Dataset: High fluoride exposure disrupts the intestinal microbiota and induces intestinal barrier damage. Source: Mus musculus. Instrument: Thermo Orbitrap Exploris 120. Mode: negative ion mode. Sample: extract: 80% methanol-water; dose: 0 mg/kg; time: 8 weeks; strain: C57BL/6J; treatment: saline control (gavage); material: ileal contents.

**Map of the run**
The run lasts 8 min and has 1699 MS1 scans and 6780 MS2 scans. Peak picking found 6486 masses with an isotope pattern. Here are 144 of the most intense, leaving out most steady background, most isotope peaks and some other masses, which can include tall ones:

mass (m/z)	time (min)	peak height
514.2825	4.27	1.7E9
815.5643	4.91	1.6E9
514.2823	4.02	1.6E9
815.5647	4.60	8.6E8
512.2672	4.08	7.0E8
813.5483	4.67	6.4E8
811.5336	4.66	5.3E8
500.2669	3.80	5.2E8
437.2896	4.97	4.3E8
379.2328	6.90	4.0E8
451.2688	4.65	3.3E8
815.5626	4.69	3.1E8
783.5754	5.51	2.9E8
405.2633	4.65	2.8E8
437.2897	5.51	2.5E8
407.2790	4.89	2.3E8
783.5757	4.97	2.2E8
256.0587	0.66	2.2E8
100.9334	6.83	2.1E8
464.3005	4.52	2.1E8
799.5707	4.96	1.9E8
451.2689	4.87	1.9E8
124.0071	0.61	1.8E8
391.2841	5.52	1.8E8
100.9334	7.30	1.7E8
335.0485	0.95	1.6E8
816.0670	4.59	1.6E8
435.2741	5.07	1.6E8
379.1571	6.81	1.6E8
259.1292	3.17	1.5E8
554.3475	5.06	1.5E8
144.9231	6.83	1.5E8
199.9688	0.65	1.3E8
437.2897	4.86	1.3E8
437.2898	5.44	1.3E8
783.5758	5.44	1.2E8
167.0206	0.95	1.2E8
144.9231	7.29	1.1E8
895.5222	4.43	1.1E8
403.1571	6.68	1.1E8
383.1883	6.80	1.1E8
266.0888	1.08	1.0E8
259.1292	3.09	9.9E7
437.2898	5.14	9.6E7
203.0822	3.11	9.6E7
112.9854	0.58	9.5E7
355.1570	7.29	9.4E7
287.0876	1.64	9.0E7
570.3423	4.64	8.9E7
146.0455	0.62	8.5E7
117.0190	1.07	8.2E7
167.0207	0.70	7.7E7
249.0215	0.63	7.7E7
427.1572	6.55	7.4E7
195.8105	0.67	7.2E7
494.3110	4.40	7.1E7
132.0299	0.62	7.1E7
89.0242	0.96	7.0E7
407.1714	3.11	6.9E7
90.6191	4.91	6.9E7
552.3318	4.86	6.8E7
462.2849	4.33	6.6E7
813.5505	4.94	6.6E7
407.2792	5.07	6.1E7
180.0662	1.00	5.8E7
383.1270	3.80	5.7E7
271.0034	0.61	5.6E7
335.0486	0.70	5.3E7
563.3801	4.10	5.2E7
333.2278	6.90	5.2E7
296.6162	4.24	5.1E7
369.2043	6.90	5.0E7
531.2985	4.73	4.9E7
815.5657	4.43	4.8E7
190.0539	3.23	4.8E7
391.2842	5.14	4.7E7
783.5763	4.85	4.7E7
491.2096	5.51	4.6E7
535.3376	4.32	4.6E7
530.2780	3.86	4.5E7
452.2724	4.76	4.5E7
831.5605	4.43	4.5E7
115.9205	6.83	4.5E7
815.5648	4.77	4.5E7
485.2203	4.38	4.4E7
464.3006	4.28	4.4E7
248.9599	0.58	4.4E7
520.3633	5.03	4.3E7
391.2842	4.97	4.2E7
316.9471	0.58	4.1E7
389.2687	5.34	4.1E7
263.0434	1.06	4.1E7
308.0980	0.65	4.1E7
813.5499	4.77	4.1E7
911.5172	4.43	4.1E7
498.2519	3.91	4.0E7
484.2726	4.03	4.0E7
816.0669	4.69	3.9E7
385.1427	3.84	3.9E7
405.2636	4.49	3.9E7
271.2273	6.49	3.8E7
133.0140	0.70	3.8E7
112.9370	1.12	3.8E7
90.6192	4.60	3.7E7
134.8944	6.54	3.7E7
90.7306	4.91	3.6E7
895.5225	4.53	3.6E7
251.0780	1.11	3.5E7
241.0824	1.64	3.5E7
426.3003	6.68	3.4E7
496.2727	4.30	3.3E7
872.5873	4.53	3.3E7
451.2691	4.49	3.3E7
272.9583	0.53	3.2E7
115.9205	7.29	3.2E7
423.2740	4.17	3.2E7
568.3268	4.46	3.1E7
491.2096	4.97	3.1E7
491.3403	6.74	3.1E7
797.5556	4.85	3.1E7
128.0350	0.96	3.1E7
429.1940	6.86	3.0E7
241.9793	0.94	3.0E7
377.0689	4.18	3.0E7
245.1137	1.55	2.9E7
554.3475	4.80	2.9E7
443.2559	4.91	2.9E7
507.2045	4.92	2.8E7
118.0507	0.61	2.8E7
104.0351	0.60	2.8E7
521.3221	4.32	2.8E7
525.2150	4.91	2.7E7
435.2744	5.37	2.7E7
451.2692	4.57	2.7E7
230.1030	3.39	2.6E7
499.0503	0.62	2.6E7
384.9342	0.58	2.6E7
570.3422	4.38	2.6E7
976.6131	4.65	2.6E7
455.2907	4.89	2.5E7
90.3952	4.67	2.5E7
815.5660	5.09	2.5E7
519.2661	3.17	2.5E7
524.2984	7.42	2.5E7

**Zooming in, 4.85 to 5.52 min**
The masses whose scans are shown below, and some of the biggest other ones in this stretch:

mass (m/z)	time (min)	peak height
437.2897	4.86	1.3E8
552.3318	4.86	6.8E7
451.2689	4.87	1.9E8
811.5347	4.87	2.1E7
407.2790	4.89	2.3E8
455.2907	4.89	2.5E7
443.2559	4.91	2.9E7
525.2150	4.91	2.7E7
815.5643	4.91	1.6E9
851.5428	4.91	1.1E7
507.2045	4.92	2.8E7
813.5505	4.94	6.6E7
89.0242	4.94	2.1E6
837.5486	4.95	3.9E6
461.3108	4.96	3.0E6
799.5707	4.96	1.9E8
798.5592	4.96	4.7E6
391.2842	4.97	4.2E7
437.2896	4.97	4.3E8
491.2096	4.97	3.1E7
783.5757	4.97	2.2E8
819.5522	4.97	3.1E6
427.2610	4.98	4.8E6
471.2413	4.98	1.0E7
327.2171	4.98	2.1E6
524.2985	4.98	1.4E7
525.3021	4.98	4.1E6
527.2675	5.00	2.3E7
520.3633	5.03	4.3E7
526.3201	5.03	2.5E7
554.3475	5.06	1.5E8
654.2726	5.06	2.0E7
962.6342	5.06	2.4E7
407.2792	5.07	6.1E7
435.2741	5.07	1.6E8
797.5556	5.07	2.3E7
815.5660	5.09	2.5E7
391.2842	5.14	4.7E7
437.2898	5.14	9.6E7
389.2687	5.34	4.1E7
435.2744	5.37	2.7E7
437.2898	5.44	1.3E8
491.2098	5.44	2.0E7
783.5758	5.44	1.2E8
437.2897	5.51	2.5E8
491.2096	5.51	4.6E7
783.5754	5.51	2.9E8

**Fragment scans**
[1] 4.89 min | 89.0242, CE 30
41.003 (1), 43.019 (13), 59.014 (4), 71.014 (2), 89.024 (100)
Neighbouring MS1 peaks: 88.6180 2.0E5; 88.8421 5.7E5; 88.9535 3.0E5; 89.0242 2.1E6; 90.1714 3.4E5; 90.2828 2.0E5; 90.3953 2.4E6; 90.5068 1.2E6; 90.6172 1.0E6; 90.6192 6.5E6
The ion is C3H5O3-. Estimated probability 1.00.
Fragment ions:
- 41.003 = C2HO- (CH4O2 lost)
- 43.019 = C2H3O- (CH2O2 lost)
- 59.014 = C2H3O2- (CH2O lost)
- 71.014 = C3H3O2- (H2O lost)
- 89.024 = C3H5O3- (precursor)

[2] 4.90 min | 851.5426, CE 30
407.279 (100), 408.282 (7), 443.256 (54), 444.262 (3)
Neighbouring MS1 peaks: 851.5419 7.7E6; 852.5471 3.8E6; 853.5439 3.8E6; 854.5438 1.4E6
The ion is C48H80ClO10-. Another ion of the same compound would help confirm this. Estimated probability 0.96.
Fragment ions:
- 407.279 = C24H39O5-
- 443.256 = C24H40ClO5-

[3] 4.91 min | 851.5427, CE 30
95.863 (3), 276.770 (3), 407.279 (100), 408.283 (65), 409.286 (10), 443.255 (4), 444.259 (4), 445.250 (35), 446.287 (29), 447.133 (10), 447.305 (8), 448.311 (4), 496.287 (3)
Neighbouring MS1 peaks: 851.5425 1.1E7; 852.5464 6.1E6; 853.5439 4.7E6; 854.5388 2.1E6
The ion is C48H80ClO10-. Another ion of the same compound would help confirm this. Estimated probability 0.96.
Fragment ions:
- 407.279 = C24H39O5-
- 408.283 = C31H36-•
- 443.255 = C24H40ClO5-
- 445.250 = C27H38ClO3-
- 447.305 = C34H39-

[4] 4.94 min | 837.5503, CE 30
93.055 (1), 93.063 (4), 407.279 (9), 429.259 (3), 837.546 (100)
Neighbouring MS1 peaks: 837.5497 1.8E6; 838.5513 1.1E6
The ion is C48H78NaO10-. Another ion of the same compound would help confirm this. Estimated probability 0.95.
Fragment ions:
- 93.055 = C3H9O3-
- 407.279 = C24H39O5-
- 837.546 = C48H78NaO10- (precursor)

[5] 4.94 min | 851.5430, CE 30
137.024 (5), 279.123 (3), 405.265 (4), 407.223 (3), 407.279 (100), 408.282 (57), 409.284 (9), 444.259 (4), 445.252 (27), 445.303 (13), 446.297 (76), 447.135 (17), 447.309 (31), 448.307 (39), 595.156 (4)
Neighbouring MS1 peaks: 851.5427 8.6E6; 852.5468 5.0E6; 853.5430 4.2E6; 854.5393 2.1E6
The ion is C48H80ClO10-. Another ion of the same compound would help confirm this. Estimated probability 0.96.
Fragment ions:
- 137.024 = C7H5O3-
- 405.265 = C24H37O5-
- 407.279 = C24H39O5-
- 408.282 = C31H36-•
- 446.297 = C34H38-•
- 447.135 = C27H24ClO4-

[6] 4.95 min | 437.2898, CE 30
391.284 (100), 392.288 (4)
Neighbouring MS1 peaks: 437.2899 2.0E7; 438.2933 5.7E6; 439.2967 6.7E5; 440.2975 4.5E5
The ion is C25H41O6-. Estimated probability 1.00. Likely class: Steroids and steroid derivatives.
Fragment ions:
- 391.284 = C24H39O4- (CH2O2 lost)

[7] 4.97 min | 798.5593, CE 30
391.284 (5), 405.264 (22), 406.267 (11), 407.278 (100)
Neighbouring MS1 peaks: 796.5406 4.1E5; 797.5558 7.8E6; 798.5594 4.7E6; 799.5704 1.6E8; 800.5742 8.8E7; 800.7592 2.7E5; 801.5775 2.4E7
C48H77O9-; most likely C48H78O9 as [M-H]-. No structure assigned. Estimated probability 0.75. Likely class: Steroids and steroid derivatives. What was isolated is the M+1 isotope of that ion.

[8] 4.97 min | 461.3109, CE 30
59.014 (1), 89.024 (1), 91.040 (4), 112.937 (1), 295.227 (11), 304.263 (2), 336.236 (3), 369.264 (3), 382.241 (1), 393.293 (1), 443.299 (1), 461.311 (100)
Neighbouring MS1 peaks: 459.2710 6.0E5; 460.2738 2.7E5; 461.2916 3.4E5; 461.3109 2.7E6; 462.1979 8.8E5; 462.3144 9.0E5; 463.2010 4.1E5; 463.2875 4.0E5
The ion is C24H45O8-. Estimated probability 0.96.
Fragment ions:
- 59.014 = C2H3O2-
- 89.024 = C3H5O3-
- 91.040 = C3H7O3-
- 295.227 = C18H31O3-
- 369.264 = C21H37O5- (C3H8O3 lost)
- 461.311 = C24H45O8- (precursor)

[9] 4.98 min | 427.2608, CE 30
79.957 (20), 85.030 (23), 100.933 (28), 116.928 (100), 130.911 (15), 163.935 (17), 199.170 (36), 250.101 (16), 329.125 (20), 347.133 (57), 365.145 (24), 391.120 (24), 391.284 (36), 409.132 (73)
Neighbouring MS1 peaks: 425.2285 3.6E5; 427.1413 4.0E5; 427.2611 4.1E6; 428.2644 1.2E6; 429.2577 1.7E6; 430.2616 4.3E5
Comes out with scan 6, and the two masses fit one molecule, C24H40O4, as [M+HCOO]- there and [M+Cl]- here. So this ion is probably C24H40ClO4-.

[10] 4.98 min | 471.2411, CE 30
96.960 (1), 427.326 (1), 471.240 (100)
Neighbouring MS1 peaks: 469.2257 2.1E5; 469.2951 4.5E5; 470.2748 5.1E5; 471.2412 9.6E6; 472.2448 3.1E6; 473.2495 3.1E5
Tentatively Ursodeoxycholic acid 3-sulfate, CC(CCC(=O)O)C1CCC2C3C(O)CC4CC(OS(=O)(=O)O)CCC4(C)C3CCC12C or a related isomer (C24H40O7S, [M-H]-). Estimated probability 0.65. Likely class: Steroids and steroid derivatives. A better scan would help confirm this.
Fragment ions:
- 96.960 = HO4S-
- 471.240 = C24H39O7S- (precursor)
Structure candidates for C24H40O7S [M-H]-, most likely first:
- Ursodeoxycholic acid 3-sulfate, CC(CCC(=O)O)C1CCC2C3C(O)CC4CC(OS(=O)(=O)O)CCC4(C)C3CCC12C (0.09)
- 3-Ketopetromyzonol sulfate, CC(CCCOS(=O)(=O)O)C1CCC2C3C(O)CC4CC(=O)CCC4(C)C3CC(O)C12C (0.08)
- CC(CCCOS(=O)(=O)O)C1CCCC2C1C(O)CC1C2C(O)CC2CC(=O)CCC21C (0.05)
- deoxycholic acid 12-sulfate, CC(CCC(=O)O)C1CCC2C3CCC4CC(O)CCC4(C)C3CC(OS(=O)(=O)O)C12C (0.04)
- not listed (0.74)

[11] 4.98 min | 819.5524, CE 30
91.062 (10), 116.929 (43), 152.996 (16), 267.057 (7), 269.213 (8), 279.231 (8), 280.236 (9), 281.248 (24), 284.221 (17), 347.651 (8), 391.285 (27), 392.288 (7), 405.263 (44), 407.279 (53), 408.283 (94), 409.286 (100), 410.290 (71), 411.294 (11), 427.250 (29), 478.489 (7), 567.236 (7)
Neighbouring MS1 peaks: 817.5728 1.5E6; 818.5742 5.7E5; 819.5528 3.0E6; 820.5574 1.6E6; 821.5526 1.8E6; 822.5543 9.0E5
Tentative composition C48H80ClO8-. Another ion of the same compound would help confirm this.

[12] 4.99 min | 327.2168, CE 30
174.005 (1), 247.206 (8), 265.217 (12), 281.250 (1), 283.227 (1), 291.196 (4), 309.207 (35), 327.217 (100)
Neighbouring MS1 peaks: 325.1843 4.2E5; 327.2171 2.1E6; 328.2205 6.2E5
C18H31O5-; most likely C18H32O5 as [M-H]-. No structure assigned. Estimated probability 0.99.
Fragment ions:
- 247.206 = C17H27O- (CH4O4 lost)
- 265.217 = C17H29O2- (CH2O3 lost)
- 291.196 = C18H27O3- (2 H2O lost)
- 309.207 = C18H29O4- (H2O lost)
- 327.217 = C18H31O5- (precursor)

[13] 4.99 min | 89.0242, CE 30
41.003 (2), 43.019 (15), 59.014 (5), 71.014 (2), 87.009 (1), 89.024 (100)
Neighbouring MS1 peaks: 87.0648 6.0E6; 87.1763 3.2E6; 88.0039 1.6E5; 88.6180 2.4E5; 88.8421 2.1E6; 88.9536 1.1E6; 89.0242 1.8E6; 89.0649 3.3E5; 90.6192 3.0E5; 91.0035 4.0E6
The ion is C3H5O3-. Estimated probability 1.00.
Fragment ions:
- 41.003 = C2HO- (CH4O2 lost)
- 43.019 = C2H3O- (CH2O2 lost)
- 59.014 = C2H3O2- (CH2O lost)
- 71.014 = C3H3O2- (H2O lost)
- 89.024 = C3H5O3- (precursor)

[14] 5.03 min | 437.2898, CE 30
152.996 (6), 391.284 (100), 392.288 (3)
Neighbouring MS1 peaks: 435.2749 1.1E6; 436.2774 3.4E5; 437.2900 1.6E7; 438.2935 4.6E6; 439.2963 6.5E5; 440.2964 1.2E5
The ion is C25H41O6-. Estimated probability 1.00. Likely class: Steroids and steroid derivatives.
Fragment ions:
- 391.284 = C24H39O4- (CH2O2 lost)

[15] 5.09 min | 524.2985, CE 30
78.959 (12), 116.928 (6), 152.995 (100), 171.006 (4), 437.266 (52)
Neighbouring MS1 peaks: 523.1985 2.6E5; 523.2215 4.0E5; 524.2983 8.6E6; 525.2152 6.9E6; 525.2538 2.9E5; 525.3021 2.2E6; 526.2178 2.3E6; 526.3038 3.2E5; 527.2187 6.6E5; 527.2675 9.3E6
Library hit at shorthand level: LPS 18:0 | C24H48NO9P | [M-H]-. Belongs to lysophosphatidylserine.
Fragment ions:
- 78.959 = O3P-
- 152.995 = C3H6O5P-
- 171.006 = C3H8O6P-
- 437.266 = C21H42O7P- (C3H5NO2 lost)

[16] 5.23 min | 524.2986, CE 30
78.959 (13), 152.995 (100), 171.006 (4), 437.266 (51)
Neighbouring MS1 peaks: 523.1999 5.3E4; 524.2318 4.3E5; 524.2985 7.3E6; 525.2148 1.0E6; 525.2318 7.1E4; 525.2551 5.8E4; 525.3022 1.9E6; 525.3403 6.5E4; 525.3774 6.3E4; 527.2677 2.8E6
C24H48NO9P, seen as [M-H]-: LPS 18:0. The spectrum gives chain length, not branching or attachment site. Compound class: lysophosphatidylserine.
Fragment ions:
- 78.959 = O3P-
- 152.995 = C3H6O5P-
- 171.006 = C3H8O6P-
- 437.266 = C21H42O7P- (C3H5NO2 lost)

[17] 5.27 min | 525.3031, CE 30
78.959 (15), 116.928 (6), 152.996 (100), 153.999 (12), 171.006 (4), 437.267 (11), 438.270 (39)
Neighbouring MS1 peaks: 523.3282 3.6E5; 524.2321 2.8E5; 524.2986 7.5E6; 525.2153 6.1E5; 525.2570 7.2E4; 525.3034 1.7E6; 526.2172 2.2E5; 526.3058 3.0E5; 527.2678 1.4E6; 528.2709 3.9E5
Probably LPS 18:0, C24H48NO9P, as [M-H]-. What was isolated is the M+1 isotope of that ion. Estimated probability 0.78.

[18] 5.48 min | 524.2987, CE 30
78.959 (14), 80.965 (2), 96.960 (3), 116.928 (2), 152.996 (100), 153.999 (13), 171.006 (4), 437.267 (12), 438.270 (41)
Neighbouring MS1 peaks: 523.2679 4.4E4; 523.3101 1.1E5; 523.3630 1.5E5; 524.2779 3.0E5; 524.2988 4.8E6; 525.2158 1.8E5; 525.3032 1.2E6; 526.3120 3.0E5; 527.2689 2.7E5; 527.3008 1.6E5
Probably LPS 18:0, C24H48NO9P, as [M-H]-. Estimated probability 0.81.
Fragment ions:
- 78.959 = O3P-
- 152.996 = C3H6O5P-
- 171.006 = C3H8O6P-
- 437.267 = C21H42O7P- (C3H5NO2 lost)

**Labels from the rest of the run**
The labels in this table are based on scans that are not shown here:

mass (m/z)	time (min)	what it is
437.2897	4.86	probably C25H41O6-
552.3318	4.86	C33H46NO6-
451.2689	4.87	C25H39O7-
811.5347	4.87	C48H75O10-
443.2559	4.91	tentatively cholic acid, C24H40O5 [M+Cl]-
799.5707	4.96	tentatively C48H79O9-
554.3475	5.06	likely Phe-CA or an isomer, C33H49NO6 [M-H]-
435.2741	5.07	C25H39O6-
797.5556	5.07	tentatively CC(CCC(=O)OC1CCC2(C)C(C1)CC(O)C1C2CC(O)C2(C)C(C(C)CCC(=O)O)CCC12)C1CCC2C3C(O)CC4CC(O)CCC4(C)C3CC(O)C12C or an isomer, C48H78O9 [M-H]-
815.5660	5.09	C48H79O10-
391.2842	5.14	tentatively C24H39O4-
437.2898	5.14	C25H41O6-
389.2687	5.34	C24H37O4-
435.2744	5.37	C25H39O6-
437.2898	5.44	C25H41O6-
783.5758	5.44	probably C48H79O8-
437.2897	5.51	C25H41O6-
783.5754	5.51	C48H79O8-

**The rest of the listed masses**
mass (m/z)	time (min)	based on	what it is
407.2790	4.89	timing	probably [M-H]- of the molecule that gives 443.2559 (tentatively cholic acid)
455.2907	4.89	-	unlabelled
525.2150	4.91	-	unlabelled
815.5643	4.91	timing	probably [2M-H]- of the molecule that gives 443.2559 (tentatively cholic acid)
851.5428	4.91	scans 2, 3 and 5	probably C48H80ClO10-
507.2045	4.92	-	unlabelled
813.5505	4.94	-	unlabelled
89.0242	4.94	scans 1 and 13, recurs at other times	C3H5O3- (perhaps background, or a peak's tail)
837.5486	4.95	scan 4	probably C48H78NaO10-
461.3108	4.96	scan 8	C24H45O8-
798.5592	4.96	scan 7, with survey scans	probably an isotope peak of 797.5559
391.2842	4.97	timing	probably [M-H]- of the molecule that gives 437.2896 (C24H40O4)
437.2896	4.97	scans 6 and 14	C25H41O6-, which with 391.2842, 427.2610 and 783.5757 fits [M+HCOO]- of C24H40O4
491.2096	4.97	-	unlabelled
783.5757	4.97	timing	probably [2M-H]- of the molecule that gives 437.2896 (C24H40O4)
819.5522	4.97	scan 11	tentatively C48H80ClO8-
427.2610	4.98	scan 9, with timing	probably [M+Cl]- of the molecule that gives 437.2896 (C24H40O4)
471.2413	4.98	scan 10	tentatively Ursodeoxycholic acid 3-sulfate or an isomer, C24H40O7S [M-H]-
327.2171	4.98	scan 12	probably C18H32O5 [M-H]-
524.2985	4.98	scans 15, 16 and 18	putatively LPS 18:0, C24H48NO9P [M-H]-
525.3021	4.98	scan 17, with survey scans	probably an isotope peak of 524.2985
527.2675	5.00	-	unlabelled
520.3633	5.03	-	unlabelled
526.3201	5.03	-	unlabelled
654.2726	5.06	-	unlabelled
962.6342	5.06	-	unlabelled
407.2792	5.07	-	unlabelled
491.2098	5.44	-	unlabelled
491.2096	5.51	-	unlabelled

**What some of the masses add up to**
- At 4.91 min, 3 masses probably come from one molecule, tentatively cholic acid (C24H40O5): 443.2559 [M+Cl]-, 407.2790 [M-H]- and 815.5643 [2M-H]-.
- At 4.97 min, 4 masses probably come from one molecule, C24H40O4: 437.2896 [M+HCOO]-, 391.2842 [M-H]-, 427.2610 [M+Cl]- and 783.5757 [2M-H]-.